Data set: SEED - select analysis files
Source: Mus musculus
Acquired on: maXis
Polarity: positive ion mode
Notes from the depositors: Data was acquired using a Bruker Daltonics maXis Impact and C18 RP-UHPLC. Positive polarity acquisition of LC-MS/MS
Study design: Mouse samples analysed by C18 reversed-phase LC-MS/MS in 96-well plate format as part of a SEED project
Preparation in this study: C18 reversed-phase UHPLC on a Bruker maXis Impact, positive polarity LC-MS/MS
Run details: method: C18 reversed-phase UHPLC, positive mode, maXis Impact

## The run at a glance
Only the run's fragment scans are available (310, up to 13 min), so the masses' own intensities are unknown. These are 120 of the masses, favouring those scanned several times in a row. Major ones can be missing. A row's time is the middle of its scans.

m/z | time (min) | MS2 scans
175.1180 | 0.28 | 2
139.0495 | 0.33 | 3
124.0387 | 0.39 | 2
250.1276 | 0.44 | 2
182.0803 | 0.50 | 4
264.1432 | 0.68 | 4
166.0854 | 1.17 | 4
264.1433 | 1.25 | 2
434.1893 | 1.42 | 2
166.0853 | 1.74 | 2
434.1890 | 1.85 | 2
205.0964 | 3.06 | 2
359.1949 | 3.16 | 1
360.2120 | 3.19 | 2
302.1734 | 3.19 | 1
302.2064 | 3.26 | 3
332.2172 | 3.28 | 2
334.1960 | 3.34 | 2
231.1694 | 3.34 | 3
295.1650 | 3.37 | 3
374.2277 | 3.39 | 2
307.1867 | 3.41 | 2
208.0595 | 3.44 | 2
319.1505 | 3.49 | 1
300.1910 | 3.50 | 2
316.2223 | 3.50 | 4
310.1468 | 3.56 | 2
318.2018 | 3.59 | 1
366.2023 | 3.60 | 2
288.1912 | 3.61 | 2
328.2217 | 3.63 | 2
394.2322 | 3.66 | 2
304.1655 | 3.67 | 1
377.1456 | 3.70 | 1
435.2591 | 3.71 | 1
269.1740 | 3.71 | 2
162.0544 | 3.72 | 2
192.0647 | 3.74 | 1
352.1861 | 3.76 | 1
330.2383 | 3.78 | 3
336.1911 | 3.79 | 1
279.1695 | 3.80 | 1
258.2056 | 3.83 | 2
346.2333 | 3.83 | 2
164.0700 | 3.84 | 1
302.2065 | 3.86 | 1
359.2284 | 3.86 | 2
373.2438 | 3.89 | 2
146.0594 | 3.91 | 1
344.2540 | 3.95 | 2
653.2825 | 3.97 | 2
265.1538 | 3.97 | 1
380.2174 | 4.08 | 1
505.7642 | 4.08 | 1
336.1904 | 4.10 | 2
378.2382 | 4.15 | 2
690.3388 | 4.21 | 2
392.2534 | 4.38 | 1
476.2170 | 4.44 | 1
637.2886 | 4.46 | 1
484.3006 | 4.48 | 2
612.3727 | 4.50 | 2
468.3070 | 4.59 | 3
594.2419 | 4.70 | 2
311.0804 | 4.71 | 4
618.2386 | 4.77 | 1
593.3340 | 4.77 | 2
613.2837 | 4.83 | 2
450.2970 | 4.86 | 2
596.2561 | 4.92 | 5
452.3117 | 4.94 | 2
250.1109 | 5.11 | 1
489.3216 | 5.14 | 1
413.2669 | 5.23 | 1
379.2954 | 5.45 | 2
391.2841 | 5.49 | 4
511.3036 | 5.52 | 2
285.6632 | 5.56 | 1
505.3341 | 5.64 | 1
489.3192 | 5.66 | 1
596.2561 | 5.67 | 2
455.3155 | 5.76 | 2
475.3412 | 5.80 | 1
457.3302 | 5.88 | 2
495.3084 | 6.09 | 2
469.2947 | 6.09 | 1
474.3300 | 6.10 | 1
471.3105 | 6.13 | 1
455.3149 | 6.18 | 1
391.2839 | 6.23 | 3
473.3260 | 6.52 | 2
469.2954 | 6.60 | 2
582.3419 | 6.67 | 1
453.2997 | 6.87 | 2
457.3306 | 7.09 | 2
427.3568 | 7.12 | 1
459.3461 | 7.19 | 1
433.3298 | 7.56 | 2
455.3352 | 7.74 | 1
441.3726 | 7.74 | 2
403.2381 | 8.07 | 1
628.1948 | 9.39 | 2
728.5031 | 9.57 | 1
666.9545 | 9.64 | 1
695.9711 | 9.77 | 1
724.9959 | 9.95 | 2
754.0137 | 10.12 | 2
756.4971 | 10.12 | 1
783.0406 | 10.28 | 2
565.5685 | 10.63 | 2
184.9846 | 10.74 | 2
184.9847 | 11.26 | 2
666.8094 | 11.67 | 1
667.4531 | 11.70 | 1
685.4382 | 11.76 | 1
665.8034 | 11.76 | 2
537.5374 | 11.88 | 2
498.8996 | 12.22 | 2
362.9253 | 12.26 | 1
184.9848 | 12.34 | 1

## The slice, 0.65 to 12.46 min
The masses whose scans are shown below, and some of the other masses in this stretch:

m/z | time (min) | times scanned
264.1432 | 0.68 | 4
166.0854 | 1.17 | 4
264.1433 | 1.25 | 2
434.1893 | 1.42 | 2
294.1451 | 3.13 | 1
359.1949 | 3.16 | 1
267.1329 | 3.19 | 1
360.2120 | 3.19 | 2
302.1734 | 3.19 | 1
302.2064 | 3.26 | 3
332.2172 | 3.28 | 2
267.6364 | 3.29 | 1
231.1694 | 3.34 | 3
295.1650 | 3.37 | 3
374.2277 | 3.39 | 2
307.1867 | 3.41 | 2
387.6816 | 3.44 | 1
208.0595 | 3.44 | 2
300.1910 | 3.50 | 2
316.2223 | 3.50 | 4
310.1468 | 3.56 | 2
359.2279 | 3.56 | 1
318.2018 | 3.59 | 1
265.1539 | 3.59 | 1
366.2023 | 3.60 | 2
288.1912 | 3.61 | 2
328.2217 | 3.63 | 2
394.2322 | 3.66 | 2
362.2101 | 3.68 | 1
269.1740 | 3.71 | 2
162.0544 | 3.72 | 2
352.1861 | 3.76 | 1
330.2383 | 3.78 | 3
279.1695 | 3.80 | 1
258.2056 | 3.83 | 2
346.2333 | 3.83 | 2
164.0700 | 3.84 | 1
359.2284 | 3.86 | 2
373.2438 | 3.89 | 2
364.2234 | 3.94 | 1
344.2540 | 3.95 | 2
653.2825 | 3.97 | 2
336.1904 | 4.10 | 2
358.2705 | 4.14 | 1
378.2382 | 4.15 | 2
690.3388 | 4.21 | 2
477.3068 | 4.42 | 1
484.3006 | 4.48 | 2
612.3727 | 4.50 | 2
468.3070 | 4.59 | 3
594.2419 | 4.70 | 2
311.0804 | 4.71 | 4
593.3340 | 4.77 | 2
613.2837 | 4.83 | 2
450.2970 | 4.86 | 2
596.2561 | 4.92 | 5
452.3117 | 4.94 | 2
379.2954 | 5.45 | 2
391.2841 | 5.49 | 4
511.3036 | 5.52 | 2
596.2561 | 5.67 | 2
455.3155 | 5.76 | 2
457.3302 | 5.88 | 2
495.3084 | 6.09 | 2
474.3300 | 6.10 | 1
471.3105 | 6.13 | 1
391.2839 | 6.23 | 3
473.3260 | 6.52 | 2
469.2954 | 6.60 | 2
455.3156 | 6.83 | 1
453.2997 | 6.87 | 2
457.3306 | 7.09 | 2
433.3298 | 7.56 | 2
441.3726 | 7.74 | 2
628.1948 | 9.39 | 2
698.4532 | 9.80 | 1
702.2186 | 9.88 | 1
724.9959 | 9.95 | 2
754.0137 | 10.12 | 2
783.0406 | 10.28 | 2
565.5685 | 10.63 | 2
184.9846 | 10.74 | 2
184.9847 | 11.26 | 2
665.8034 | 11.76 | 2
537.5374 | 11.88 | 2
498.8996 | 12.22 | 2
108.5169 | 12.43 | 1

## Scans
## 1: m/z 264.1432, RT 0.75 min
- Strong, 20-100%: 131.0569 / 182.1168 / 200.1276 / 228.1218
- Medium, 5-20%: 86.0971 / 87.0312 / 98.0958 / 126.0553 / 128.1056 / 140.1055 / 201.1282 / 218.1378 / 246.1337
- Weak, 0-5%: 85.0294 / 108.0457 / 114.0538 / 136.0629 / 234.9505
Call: Level 3: related to the [M+H]+ ion of a known compound, CC(C)(C)C(N)C(=O)OCC(=O)C(O)C(O)C(O)CO, with -CH2O (-30.0106 Da). (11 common, 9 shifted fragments) Likely C11H21NO6, observed as [M+H]+. The scaffold is a hypothesis.
Fragment ions: m/z 246.1337 C11H20NO5+ (loss of H2O); m/z 228.1218 C11H18NO4+ (loss of 2 H2O); m/z 218.1378 C10H20NO4+ (loss of CH2O2); m/z 200.1276 C10H18NO3+ (loss of CH2O2 + H2O); m/z 182.1168 C10H16NO2+; m/z 140.1055 C8H14NO+ (loss of C3H8O5); m/z 128.1056 C7H14NO+ (loss of C4H8O5); m/z 126.0553 C6H8NO2+; m/z 98.0958 C6H12N+ (loss of C5H10O6); m/z 86.0971 C5H12N+ (loss of C6H10O6); m/z 85.0294 C4H5O2+ (loss of C7H17NO4)

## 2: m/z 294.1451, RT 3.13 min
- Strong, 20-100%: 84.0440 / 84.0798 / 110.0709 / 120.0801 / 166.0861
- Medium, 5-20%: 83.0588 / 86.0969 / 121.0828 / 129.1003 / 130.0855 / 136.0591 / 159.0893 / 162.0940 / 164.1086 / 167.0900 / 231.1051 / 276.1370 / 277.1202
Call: Tentative formulas, best first: C14H20N3O4+ 0.65; C12H25NO5P+ 0.09. The first would be C14H19N3O4 as [M+H]+. Assuming C14H20N3O4+: assigned product ions: 166.0861 C9H12NO2+, 136.0591 C4H10NO4+, 130.0855 C6H12NO2+, 120.0801 C8H10N+, 110.0709 C5H8N3+, 86.0969 C5H12N+, 84.0798 C5H10N+, 84.0440 C4H6NO+, 83.0588 C4H7N2+. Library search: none.

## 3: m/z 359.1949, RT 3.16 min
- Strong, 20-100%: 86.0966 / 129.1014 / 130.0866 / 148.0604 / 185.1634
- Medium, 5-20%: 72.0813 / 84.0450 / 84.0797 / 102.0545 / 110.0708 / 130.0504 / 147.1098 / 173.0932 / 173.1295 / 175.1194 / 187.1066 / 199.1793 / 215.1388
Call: Low-mass fragments fit 130.0866 C6H12NO2+, 102.0545 C4H8NO2+, 86.0966 C5H12N+, 84.0797 C5H10N+, 84.0450 C4H6NO+, 72.0813 C4H10N+. Often a marker: 86.0966 (leucine or isoleucine immonium); isomers are possible. Formula: undetermined. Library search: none.

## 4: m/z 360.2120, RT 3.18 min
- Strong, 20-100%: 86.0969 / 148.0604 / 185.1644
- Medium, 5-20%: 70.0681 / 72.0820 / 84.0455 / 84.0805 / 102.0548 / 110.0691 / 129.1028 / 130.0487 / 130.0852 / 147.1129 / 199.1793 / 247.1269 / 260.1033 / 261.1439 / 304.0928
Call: C16H30N3O6+; most likely C16H29N3O6 as [M+H]+. No structure assigned. (p = 0.93).
Fragment ions: m/z 261.1439 C11H21N2O5+ (loss of C5H9NO); m/z 247.1269 C10H19N2O5+ (loss of C6H11NO); m/z 199.1793 C11H23N2O+ (loss of C5H7NO5); m/z 185.1644 C10H21N2O+ (loss of C6H9NO5); m/z 148.0604 C5H10NO4+; m/z 147.1129 C6H15N2O2+; m/z 130.0852 C6H12NO2+; m/z 130.0487 C5H8NO3+; m/z 129.1028 C6H13N2O+; m/z 102.0548 C4H8NO2+; m/z 86.0969 C5H12N+; m/z 84.0805 C5H10N+
Chance of each structure for C16H29N3O6 [M+H]+: Leu-Val-Glu, CC(C)CC(N)C(=O)NC(C(=O)NC(CCC(=O)O)C(=O)O)C(C)C 7%; Val-Leu-Glu, CC(C)CC(NC(=O)C(N)C(C)C)C(=O)NC(CCC(=O)O)C(=O)O 6%; none of these 87%

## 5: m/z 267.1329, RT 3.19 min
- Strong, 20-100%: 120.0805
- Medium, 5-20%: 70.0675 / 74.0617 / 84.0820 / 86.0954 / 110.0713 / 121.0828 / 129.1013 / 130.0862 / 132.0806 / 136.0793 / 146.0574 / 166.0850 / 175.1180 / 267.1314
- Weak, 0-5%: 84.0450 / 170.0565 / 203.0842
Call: Tentatively H-Thr-Phe-OH, CC(O)C(N)C(=O)NC(Cc1ccccc1)C(=O)O or a related isomer (C13H18N2O4, [M+H]+). (p = 0.58). Likely class: Carboxylic acids and derivatives.
Fragment ions: m/z 267.1314 C13H19N2O4+ precursor; m/z 166.0850 C9H12NO2+ (loss of C4H7NO2); m/z 132.0806 C9H10N+ (loss of C4H9NO4); m/z 130.0862 C6H12NO2+ (loss of C7H7NO2); m/z 129.1013 C6H13N2O+ (loss of C7H6O3); m/z 120.0805 C8H10N+ (loss of C5H9NO4); m/z 86.0954 C5H12N+ (loss of C8H7NO4); m/z 84.0450 C4H6NO+ (loss of C9H13NO3)
Chance of each structure for C13H18N2O4 [M+H]+: H-Thr-Phe-OH, CC(O)C(N)C(=O)NC(Cc1ccccc1)C(=O)O 11%; none of these 89%

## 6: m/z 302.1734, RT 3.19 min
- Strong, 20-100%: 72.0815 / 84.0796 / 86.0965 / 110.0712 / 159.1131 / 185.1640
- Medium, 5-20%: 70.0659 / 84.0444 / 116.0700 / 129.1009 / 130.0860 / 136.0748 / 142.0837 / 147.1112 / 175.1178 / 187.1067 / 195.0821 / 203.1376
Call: Low-mass fragments fit 116.0700 C5H10NO2+, 86.0965 C5H12N+, 84.0796 C5H10N+, 84.0444 C4H6NO+, 72.0815 C4H10N+, 70.0659 C4H8N+. Often a marker: 86.0965 (leucine or isoleucine immonium), 84.0796 (lysine or pipecolate immonium), 84.0444 (glutamate or glutamine fragment); isomers are possible. Formula: undetermined. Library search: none.

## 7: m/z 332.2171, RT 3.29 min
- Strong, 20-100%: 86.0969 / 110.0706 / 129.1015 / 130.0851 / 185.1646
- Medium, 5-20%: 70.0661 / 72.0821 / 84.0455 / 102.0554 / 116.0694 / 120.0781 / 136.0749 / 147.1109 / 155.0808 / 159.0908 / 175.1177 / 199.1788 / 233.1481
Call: C15H30N3O5+; most likely C15H29N3O5 as [M+H]+. No structure assigned. (p = 0.96).
Fragment ions: m/z 233.1481 C10H21N2O4+ (loss of C5H9NO); m/z 199.1788 C11H23N2O+ (loss of C4H7NO4); m/z 185.1646 C10H21N2O+ (loss of C5H9NO4); m/z 159.0908 C10H11N2+; m/z 155.0808 C7H11N2O2+ (loss of C8H19NO3); m/z 147.1109 C6H15N2O2+ (loss of C9H15NO3); m/z 136.0749 C8H10NO+; m/z 130.0851 C6H12NO2+; m/z 129.1015 C6H13N2O+; m/z 116.0694 C5H10NO2+; m/z 110.0706 C5H8N3+; m/z 102.0554 C4H8NO2+; m/z 86.0969 C5H12N+; m/z 70.0661 C4H8N+

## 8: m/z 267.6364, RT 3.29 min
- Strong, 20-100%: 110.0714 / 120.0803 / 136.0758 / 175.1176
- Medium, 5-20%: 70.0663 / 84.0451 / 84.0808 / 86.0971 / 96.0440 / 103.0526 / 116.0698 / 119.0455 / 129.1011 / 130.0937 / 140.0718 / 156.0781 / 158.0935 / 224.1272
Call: Formula: undetermined. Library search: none.

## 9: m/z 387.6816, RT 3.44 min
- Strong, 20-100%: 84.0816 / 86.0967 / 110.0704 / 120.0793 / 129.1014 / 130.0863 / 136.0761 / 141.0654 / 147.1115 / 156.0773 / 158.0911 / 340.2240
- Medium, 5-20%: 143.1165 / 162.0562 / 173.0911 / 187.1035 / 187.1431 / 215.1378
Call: Low-mass fragments fit 147.1115 C6H15N2O2+, 136.0761 C8H10NO+, 86.0967 C5H12N+, 84.0816 C5H10N+. Often a marker: 136.0761 (tyrosine immonium), 86.0967 (leucine or isoleucine immonium), 84.0816 (lysine or pipecolate immonium); isomers are possible. Formula: undetermined. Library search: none.

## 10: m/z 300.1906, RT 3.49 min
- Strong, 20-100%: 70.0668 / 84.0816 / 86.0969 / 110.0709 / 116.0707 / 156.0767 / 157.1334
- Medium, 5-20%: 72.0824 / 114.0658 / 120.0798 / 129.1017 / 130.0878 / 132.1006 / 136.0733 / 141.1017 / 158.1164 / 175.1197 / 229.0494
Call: C14H26N3O4+; most likely C14H25N3O4 as [M+H]+. No structure assigned. (p = 0.97).
Fragment ions: m/z 158.1164 C8H16NO2+ (loss of C6H10N2O2); m/z 157.1334 C8H17N2O+ (loss of C6H9NO3); m/z 156.0767 C6H10N3O2+ (loss of C8H16O2); m/z 141.1017 C7H13N2O+ (loss of C7H13NO3); m/z 132.1006 C6H14NO2+ (loss of C8H12N2O2); m/z 129.1017 C6H13N2O+ (loss of C8H13NO3); m/z 120.0798 C8H10N+ (loss of C6H16N2O4); m/z 116.0707 C5H10NO2+ (loss of C9H16N2O2); m/z 114.0658 C4H8N3O+ (loss of C10H18O3); m/z 110.0709 C5H8N3+ (loss of C9H18O4); m/z 86.0969 C5H12N+; m/z 84.0816 C5H10N+

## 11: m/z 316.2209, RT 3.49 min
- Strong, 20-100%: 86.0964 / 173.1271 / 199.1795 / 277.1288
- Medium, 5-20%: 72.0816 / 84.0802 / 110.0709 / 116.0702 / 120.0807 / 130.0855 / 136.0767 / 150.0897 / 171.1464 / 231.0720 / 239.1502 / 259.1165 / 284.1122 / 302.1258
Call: Tentative composition C15H30N3O4+. This scan alone may not settle the call. (p = 0.55).
Fragment ions: m/z 199.1795 C11H23N2O+ (loss of C4H7NO3); m/z 173.1271 C8H17N2O2+ (loss of C7H13NO2); m/z 150.0897 C9H12NO+; m/z 130.0855 C6H12NO2+ (loss of C9H18N2O2); m/z 120.0807 C8H10N+; m/z 116.0702 C5H10NO2+; m/z 110.0709 C5H8N3+; m/z 86.0964 C5H12N+; m/z 84.0802 C5H10N+; m/z 72.0816 C4H10N+

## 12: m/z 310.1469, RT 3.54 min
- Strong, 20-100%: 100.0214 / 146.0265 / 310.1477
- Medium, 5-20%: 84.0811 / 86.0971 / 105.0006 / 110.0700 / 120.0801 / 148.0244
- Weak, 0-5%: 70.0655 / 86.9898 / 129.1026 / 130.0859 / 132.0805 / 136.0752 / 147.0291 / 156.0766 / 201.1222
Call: Low-mass fragments fit 120.0801 C8H10N+, 86.0971 C5H12N+, 84.0811 C5H10N+. Tentative formulas, best first: C16H24NO3S+ 0.41. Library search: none.

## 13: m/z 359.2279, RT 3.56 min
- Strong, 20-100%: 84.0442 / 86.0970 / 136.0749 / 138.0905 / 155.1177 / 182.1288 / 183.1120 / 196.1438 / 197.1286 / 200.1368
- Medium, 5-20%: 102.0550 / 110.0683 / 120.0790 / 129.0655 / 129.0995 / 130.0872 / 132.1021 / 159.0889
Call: Tentatively Gln-Val-Leu, CC(C)CC(NC(=O)C(NC(=O)C(N)CCC(N)=O)C(C)C)C(=O)O or a related isomer (C16H30N4O5, [M+H]+). (p = 0.51).
Fragment ions: m/z 197.1286 C10H17N2O2+ (loss of C6H14N2O3); m/z 196.1438 C10H18N3O+ (loss of C6H13NO4); m/z 183.1120 C9H15N2O2+ (loss of C7H16N2O3); m/z 182.1288 C9H16N3O+ (loss of C7H15NO4); m/z 155.1177 C8H15N2O+; m/z 138.0905 C8H12NO+; m/z 136.0749 C8H10NO+; m/z 132.1021 C6H14NO2+; m/z 129.0655 C5H9N2O2+; m/z 120.0790 C8H10N+; m/z 102.0550 C4H8NO2+; m/z 86.0970 C5H12N+; m/z 84.0442 C4H6NO+
Chance of each structure for C16H30N4O5 [M+H]+: Gln-Val-Leu, CC(C)CC(NC(=O)C(NC(=O)C(N)CCC(N)=O)C(C)C)C(=O)O 28%; Gln-Val-Ile, CCC(C)C(NC(=O)C(NC(=O)C(N)CCC(N)=O)C(C)C)C(=O)O 8%; none of these 64%

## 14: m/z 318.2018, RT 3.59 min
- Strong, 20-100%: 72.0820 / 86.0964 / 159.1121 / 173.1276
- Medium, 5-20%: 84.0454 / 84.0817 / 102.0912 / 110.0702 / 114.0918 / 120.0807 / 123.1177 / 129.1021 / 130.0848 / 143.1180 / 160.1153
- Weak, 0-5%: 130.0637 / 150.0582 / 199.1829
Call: C14H28N3O5+; most likely C14H27N3O5 as [M+H]+. No structure assigned. (p = 0.95). Likely class: Carboxylic acids and derivatives.
Fragment ions: m/z 173.1276 C8H17N2O2+ (loss of C6H11NO3); m/z 159.1121 C7H15N2O2+ (loss of C7H13NO3); m/z 143.1180 C7H15N2O+ (loss of C7H13NO4); m/z 130.0848 C6H12NO2+ (loss of C8H16N2O3); m/z 130.0637 C9H8N+; m/z 129.1021 C6H13N2O+ (loss of C8H15NO4); m/z 120.0807 C8H10N+; m/z 114.0918 C6H12NO+; m/z 110.0702 C5H8N3+; m/z 102.0912 C5H12NO+; m/z 86.0964 C5H12N+; m/z 84.0817 C5H10N+
Chance of each structure for C14H27N3O5 [M+H]+: Ser-Val-Leu, CC(C)CC(NC(=O)C(NC(=O)C(N)CO)C(C)C)C(=O)O 13%; Ser-Val-Ile, CCC(C)C(NC(=O)C(NC(=O)C(N)CO)C(C)C)C(=O)O 7%; none of these 80%

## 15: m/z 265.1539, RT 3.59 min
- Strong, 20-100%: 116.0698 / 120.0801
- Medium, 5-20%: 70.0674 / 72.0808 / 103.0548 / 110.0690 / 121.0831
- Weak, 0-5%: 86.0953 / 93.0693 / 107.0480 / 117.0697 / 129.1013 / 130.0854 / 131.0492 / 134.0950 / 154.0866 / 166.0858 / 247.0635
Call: Level 3: related to the [M+H]+ ion of Phenylalanylisoleucine, CCC(C)C(NC(=O)C(N)Cc1ccccc1)C(=O)O, with -CH2 (-14.0157 Da). 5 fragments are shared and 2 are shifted. So [M+H]+ of C14H20N2O3. Reads as one CH2 fewer (demethylated form or lower homolog). The scaffold is a hypothesis.
Fragment ions: m/z 130.0854 C6H12NO2+ (loss of C8H9NO); m/z 120.0801 C8H10N+ (loss of C6H11NO3); m/z 116.0698 C5H10NO2+ (loss of C9H11NO); m/z 107.0480 C7H7O+ (loss of C7H14N2O2); m/z 103.0548 C8H7+ (loss of C6H14N2O3); m/z 93.0693 C7H9+ (loss of C7H12N2O3); m/z 86.0953 C5H12N+ (loss of C9H9NO3); m/z 72.0808 C4H10N+ (loss of C10H11NO3)

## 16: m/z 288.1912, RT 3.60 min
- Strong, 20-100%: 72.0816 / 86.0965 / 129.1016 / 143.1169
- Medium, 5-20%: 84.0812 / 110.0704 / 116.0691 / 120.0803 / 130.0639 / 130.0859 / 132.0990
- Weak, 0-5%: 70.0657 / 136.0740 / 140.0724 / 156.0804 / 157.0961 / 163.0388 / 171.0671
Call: C13H26N3O4+; most likely C13H25N3O4 as [M+H]+. No structure assigned. (p = 0.96).
Fragment ions: m/z 143.1169 C7H15N2O+ (loss of C6H11NO3); m/z 136.0740 C8H10NO+; m/z 130.0859 C6H12NO2+ (loss of C7H14N2O2); m/z 130.0639 C9H8N+; m/z 129.1016 C6H13N2O+ (loss of C7H13NO3); m/z 120.0803 C8H10N+; m/z 116.0691 C5H10NO2+ (loss of C8H16N2O2); m/z 110.0704 C5H8N3+ (loss of C8H18O4); m/z 86.0965 C5H12N+; m/z 84.0812 C5H10N+; m/z 72.0816 C4H10N+; m/z 70.0657 C4H8N+
Chance of each structure for C13H25N3O4 [M+H]+: Gly-Ile-Val, CCC(C)C(NC(=O)CN)C(=O)NC(C(=O)O)C(C)C 7%; Gly-Val-Ile, CCC(C)C(NC(=O)C(NC(=O)CN)C(C)C)C(=O)O 6%; none of these 87%

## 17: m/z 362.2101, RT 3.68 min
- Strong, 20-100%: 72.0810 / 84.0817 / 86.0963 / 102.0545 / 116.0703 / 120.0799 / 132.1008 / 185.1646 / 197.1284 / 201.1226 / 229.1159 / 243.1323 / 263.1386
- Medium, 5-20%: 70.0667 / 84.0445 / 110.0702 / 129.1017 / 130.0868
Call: C16H32N3O4S+; most likely C16H31N3O4S as [M+H]+. No structure assigned. (p = 0.87).
Fragment ions: m/z 243.1323 C11H19N2O4+ (loss of C5H13NS); m/z 229.1159 C10H17N2O4+ (loss of C6H15NS); m/z 201.1226 C9H17N2O3+ (loss of C7H15NOS); m/z 197.1284 C10H17N2O2+ (loss of C6H15NO2S); m/z 185.1646 C10H21N2O+ (loss of C6H11NO3S); m/z 132.1008 C6H14NO2+; m/z 130.0868 C6H12NO2+; m/z 129.1017 C6H13N2O+; m/z 120.0799 C8H10N+; m/z 116.0703 C5H10NO2+; m/z 110.0702 C5H8N3+; m/z 102.0545 C4H8NO2+; m/z 86.0963 C5H12N+; m/z 84.0445 C4H6NO+; m/z 72.0810 C4H10N+

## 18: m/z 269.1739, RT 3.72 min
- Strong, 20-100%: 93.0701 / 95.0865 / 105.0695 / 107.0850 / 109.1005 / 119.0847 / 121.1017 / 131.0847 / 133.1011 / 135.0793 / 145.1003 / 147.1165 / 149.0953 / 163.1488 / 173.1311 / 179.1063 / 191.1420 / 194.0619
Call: Level 3: related to the [M+H]+ ion of artemisinin, CC1CCC2C(C)C(=O)OC3OC4(C)CCC1C32OO4, with +H2 -O (-13.9793 Da). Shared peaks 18, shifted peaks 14. So [M+H]+ of C15H24O4. The formula is firmer than the structure.
Fragment ions: m/z 191.1420 C13H19O+ (loss of C2H6O3); m/z 179.1063 C11H15O2+ (loss of C4H10O2); m/z 173.1311 C13H17+; m/z 149.0953 C10H13O+ (loss of C5H12O3); m/z 147.1165 C11H15+ (loss of C4H10O4); m/z 145.1003 C11H13+; m/z 135.0793 C9H11O+ (loss of C6H14O3); m/z 133.1011 C10H13+ (loss of C5H12O4); m/z 131.0847 C10H11+; m/z 121.1017 C9H13+ (loss of C6H12O4); m/z 119.0847 C9H11+ (loss of C6H14O4); m/z 109.1005 C8H13+ (loss of C7H12O4); m/z 107.0850 C8H11+ (loss of C7H14O4); m/z 105.0695 C8H9+ (loss of C7H16O4); m/z 93.0701 C7H9+ (loss of C8H16O4)

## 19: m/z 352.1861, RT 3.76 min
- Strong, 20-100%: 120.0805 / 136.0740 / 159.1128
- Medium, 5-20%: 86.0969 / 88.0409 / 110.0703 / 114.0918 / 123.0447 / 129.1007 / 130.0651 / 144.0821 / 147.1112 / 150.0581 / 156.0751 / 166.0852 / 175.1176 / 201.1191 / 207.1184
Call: C17H26N3O5+; most likely C17H25N3O5 as [M+H]+. No structure assigned. (p = 0.89).
Fragment ions: m/z 166.0852 C9H12NO2+ (loss of C8H14N2O3); m/z 159.1128 C7H15N2O2+ (loss of C10H11NO3); m/z 156.0751 C6H10N3O2+ (loss of C11H16O3); m/z 147.1112 C6H15N2O2+; m/z 136.0740 C8H10NO+; m/z 130.0651 C9H8N+; m/z 129.1007 C6H13N2O+; m/z 123.0447 C7H7O2+; m/z 120.0805 C8H10N+; m/z 114.0918 C6H12NO+; m/z 110.0703 C5H8N3+; m/z 86.0969 C5H12N+

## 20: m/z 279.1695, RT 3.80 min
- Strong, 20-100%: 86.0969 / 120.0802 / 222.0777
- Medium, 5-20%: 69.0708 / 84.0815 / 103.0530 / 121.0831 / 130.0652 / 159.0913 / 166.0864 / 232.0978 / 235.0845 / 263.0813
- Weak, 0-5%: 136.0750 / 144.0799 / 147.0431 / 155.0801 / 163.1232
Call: Level 3: C15H22N2O3 | [M+H]+ | H-Leu-Phe-OH or isomer | c1cccc(CC(NC(=O)C(N)CC(C)C)C(=O)O)c1. Belongs to Organic acids and derivatives > Carboxylic acids and derivatives.
Fragment ions: m/z 166.0864 C9H12NO2+ (loss of C6H11NO); m/z 120.0802 C8H10N+ (loss of C7H13NO3); m/z 103.0530 C8H7+ (loss of C7H16N2O3); m/z 86.0969 C5H12N+ (loss of C10H11NO3); m/z 84.0815 C5H10N+ (loss of C10H13NO3); m/z 69.0708 C5H9+

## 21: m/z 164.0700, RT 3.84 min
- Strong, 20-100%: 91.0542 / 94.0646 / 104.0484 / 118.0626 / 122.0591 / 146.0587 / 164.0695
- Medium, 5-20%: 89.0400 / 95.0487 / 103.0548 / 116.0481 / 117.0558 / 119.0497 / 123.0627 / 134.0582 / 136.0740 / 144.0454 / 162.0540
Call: C9H10NO2+; most likely C9H9NO2 as [M+H]+. No structure assigned. (p = 0.97).
Fragment ions: m/z 164.0695 C9H10NO2+ precursor; m/z 146.0587 C9H8NO+ (loss of H2O); m/z 136.0740 C8H10NO+ (loss of CO); m/z 134.0582 C8H8NO+ (loss of CH2O); m/z 122.0591 C7H8NO+ (loss of C2H2O); m/z 119.0497 C8H7O+ (loss of CH3NO); m/z 116.0481 C8H6N+ (loss of CH4O2); m/z 104.0484 C7H6N+ (loss of C2H4O2); m/z 103.0548 C8H7+ (loss of CH3NO2); m/z 95.0487 C6H7O+ (loss of C3H3NO); m/z 94.0646 C6H8N+ (loss of C3H2O2); m/z 91.0542 C7H7+ (loss of C2H3NO2)
Chance of each structure for C9H9NO2 [M+H]+: O=C1CCc2cccc(O)c2N1 25%; 5-hydroxy-3,4-dihydro-2(1h)-quinolinone, O=C1CCc2c(O)cccc2N1 11%; O=C1CCc2cc(O)ccc2N1 6%; none of these 58%

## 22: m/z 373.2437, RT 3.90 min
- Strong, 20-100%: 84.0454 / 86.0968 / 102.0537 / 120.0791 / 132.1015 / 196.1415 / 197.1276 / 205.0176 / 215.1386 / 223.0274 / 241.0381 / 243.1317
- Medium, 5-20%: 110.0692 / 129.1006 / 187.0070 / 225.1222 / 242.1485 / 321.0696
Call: C17H33N4O5+; most likely C17H32N4O5 as [M+H]+. No structure assigned. (p = 0.92).
Fragment ions: m/z 243.1317 C11H19N2O4+ (loss of C6H14N2O); m/z 242.1485 C11H20N3O3+ (loss of C6H13NO2); m/z 225.1222 C11H17N2O3+ (loss of C6H16N2O2); m/z 215.1386 C10H19N2O3+ (loss of C7H14N2O2); m/z 197.1276 C10H17N2O2+ (loss of C7H16N2O3); m/z 132.1015 C6H14NO2+; m/z 129.1006 C6H13N2O+; m/z 120.0791 C8H10N+; m/z 102.0537 C4H8NO2+; m/z 86.0968 C5H12N+

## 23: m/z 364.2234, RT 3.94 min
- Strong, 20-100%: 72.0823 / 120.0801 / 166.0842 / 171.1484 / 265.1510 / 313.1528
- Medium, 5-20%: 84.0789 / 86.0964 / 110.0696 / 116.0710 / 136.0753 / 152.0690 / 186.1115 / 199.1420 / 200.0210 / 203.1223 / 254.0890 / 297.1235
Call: C19H30N3O4+; most likely C19H29N3O4 as [M+H]+. No structure assigned. (p = 0.95). Likely class: Polypeptides.
Fragment ions: m/z 199.1420 C10H19N2O2+ (loss of C9H11NO2); m/z 186.1115 C9H16NO3+ (loss of C10H14N2O); m/z 171.1484 C9H19N2O+ (loss of C10H11NO3); m/z 166.0842 C9H12NO2+ (loss of C10H18N2O2); m/z 152.0690 C8H10NO2+; m/z 136.0753 C8H10NO+; m/z 120.0801 C8H10N+; m/z 116.0710 C5H10NO2+; m/z 110.0696 C5H8N3+; m/z 86.0964 C5H12N+
Chance of each structure for C19H29N3O4 [M+H]+: Val-Val-Phe, CC(C)C(N)C(=O)NC(C(=O)NC(Cc1ccccc1)C(=O)O)C(C)C 29%; none of these 71%

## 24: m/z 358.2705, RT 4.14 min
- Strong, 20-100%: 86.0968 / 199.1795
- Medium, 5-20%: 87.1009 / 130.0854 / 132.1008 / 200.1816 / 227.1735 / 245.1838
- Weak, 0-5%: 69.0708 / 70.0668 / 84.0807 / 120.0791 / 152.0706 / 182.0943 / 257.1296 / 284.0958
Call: C18H36N3O4+; most likely C18H35N3O4 as [M+H]+. No structure assigned. (p = 0.98).
Fragment ions: m/z 245.1838 C12H25N2O3+ (loss of C6H11NO); m/z 227.1735 C12H23N2O2+ (loss of C6H13NO2); m/z 199.1795 C11H23N2O+ (loss of C7H13NO3); m/z 132.1008 C6H14NO2+; m/z 130.0854 C6H12NO2+; m/z 86.0968 C5H12N+; m/z 69.0708 C5H9+
Chance of each structure for C18H35N3O4 [M+H]+: Leu-leu-leu, CC(C)CC(N)C(=O)NC(CC(C)C)C(=O)NC(CC(C)C)C(=O)O 15%; Ile-Ile-Ile, CCC(C)C(N)C(=O)NC(C(=O)NC(C(=O)O)C(C)CC)C(C)CC 4%; none of these 81%

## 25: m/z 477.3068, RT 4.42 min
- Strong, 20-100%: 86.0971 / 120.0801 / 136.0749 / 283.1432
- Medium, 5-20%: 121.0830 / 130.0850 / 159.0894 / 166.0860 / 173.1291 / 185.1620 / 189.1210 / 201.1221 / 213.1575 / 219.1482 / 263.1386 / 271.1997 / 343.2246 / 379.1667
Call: Low-mass fragments fit 120.0801 C8H10N+, 86.0971 C5H12N+. Often a marker: 120.0801 (phenylalanine immonium), 86.0971 (leucine or isoleucine immonium); isomers are possible. Formula: undetermined. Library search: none.

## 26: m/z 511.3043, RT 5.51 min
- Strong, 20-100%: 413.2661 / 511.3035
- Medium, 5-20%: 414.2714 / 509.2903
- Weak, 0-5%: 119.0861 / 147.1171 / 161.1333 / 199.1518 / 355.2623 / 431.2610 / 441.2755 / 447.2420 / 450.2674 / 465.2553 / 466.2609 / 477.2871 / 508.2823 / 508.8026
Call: Low-mass fragments fit 147.1171 C11H15+, 119.0861 C9H11+. Formula: undetermined. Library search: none.

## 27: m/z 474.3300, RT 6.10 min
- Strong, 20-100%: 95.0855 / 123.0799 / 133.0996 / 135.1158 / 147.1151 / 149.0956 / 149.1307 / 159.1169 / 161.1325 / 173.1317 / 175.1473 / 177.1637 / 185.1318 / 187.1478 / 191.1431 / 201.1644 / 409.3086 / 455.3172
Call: Low-mass fragments fit 173.1317 C13H17+, 161.1325 C12H17+, 159.1169 C12H15+, 135.1158 C10H15+, 95.0855 C7H11+. Tentative formulas, best first: C27H44N3O4+ 0.17. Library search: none.

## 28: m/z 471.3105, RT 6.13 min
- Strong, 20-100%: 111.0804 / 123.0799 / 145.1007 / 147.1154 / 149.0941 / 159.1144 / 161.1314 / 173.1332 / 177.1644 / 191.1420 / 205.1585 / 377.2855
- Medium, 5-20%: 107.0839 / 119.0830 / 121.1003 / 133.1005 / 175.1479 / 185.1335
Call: Tentative composition C29H43O5+. (p = 0.82).
Fragment ions: m/z 205.1585 C14H21O+; m/z 191.1420 C13H19O+; m/z 177.1644 C13H21+; m/z 175.1479 C13H19+; m/z 161.1314 C12H17+; m/z 147.1154 C11H15+; m/z 145.1007 C11H13+; m/z 133.1005 C10H13+; m/z 123.0799 C8H11O+; m/z 121.1003 C9H13+; m/z 111.0804 C7H11O+; m/z 107.0839 C8H11+

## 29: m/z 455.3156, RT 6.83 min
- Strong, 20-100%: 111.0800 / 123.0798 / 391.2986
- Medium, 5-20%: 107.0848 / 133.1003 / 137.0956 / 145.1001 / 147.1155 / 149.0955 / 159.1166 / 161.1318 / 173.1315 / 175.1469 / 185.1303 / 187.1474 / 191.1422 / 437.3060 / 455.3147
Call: C29H43O4+; most likely C29H42O4 as [M+H]+. No structure assigned. (p = 0.73).
Fragment ions: m/z 455.3147 C29H43O4+ precursor; m/z 437.3060 C29H41O3+ (loss of H2O); m/z 391.2986 C28H39O+ (loss of CH2O2 + H2O); m/z 191.1422 C13H19O+; m/z 187.1474 C14H19+; m/z 185.1303 C14H17+; m/z 175.1469 C13H19+; m/z 173.1315 C13H17+; m/z 161.1318 C12H17+; m/z 159.1166 C12H15+; m/z 149.0955 C10H13O+; m/z 147.1155 C11H15+; m/z 145.1001 C11H13+; m/z 137.0956 C9H13O+; m/z 133.1003 C10H13+; m/z 123.0798 C8H11O+; m/z 111.0800 C7H11O+; m/z 107.0848 C8H11+

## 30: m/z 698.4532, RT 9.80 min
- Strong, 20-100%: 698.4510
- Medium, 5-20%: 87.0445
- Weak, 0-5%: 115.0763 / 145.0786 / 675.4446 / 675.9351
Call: Likely siloxane background ion. This scan alone may not settle the call. (p = 0.93)

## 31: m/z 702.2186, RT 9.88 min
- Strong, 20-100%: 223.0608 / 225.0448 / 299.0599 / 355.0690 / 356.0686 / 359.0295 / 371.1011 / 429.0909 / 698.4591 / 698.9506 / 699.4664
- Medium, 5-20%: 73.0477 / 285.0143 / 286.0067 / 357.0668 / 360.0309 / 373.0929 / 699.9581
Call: Likely siloxane background ion. (p = 0.95)

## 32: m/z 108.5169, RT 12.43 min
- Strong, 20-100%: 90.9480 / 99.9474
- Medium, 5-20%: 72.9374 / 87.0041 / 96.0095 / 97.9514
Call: Likely inorganic or metal-containing ion. (p = 0.80)

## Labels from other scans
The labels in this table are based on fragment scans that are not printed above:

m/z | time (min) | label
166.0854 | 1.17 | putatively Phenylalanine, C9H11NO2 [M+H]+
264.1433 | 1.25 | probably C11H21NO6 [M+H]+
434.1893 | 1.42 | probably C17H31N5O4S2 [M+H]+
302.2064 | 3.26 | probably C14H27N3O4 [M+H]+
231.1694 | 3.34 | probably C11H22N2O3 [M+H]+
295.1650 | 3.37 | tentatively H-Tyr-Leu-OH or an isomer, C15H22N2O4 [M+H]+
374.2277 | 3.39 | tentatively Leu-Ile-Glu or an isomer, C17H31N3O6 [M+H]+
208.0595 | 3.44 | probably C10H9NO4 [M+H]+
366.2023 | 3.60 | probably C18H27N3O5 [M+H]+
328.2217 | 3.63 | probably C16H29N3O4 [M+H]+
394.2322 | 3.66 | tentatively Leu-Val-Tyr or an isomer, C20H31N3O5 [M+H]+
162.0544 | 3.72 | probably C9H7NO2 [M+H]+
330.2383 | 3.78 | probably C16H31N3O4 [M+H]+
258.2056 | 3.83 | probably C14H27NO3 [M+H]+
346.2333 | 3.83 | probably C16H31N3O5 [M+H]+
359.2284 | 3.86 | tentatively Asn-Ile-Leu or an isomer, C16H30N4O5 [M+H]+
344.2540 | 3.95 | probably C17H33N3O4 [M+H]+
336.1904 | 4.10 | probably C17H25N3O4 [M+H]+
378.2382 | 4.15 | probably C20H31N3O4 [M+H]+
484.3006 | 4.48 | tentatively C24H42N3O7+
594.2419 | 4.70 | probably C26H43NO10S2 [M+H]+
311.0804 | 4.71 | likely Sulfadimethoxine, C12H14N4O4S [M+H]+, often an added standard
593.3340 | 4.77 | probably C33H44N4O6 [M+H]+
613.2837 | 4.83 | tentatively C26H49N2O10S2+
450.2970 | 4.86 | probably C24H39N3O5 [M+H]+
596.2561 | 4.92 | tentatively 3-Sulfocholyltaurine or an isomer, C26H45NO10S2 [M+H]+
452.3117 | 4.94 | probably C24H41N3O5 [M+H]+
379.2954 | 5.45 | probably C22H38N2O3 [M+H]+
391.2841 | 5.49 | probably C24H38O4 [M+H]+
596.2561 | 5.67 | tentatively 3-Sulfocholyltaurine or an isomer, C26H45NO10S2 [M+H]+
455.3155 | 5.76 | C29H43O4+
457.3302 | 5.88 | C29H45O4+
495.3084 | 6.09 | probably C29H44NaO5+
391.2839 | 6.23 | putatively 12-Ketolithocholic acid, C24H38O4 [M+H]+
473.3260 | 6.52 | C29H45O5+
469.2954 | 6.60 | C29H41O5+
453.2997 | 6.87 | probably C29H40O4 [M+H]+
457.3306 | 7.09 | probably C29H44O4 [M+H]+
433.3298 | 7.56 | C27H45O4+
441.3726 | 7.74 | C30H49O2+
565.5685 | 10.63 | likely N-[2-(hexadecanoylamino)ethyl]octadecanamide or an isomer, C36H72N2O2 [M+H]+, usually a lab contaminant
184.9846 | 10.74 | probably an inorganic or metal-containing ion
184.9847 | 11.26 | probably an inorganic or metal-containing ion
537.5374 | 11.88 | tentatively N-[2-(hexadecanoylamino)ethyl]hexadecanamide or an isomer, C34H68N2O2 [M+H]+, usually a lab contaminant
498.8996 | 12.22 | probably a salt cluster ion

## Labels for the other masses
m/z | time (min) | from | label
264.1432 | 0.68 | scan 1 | probably C11H21NO6 [M+H]+
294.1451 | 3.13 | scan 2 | not assigned
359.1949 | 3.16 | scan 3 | not assigned
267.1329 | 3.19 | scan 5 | tentatively H-Thr-Phe-OH or an isomer, C13H18N2O4 [M+H]+
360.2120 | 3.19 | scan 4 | probably C16H29N3O6 [M+H]+
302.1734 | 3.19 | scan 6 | not assigned
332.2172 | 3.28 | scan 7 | probably C15H29N3O5 [M+H]+
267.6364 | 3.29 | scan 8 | not assigned
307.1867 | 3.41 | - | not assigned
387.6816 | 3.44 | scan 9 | not assigned
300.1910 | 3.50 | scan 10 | probably C14H25N3O4 [M+H]+
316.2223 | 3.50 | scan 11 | tentatively C15H30N3O4+
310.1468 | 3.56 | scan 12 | not assigned
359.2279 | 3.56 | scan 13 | tentatively Gln-Val-Leu or an isomer, C16H30N4O5 [M+H]+
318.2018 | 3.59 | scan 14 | probably C14H27N3O5 [M+H]+
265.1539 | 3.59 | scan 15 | probably C14H20N2O3 [M+H]+
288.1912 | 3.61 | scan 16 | probably C13H25N3O4 [M+H]+
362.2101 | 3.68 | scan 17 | probably C16H31N3O4S [M+H]+
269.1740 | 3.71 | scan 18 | probably C15H24O4 [M+H]+
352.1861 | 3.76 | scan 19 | probably C17H25N3O5 [M+H]+
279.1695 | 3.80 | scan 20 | tentatively H-Leu-Phe-OH or an isomer, C15H22N2O3 [M+H]+
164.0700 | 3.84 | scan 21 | probably C9H9NO2 [M+H]+
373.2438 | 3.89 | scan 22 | probably C17H32N4O5 [M+H]+
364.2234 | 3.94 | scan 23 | probably C19H29N3O4 [M+H]+
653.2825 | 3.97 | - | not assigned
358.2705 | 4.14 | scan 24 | probably C18H35N3O4 [M+H]+
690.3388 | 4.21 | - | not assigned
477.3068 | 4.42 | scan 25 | not assigned
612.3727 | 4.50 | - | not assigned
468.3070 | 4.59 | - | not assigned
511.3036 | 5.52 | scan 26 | not assigned
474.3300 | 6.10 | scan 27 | not assigned
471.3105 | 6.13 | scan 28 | tentatively C29H43O5+
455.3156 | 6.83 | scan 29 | probably C29H42O4 [M+H]+
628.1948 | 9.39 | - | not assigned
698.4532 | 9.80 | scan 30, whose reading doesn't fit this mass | not assigned
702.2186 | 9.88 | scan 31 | probably a siloxane background ion
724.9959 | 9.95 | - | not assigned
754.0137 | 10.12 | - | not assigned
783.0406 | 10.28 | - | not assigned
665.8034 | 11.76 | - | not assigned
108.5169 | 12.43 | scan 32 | probably an inorganic or metal-containing ion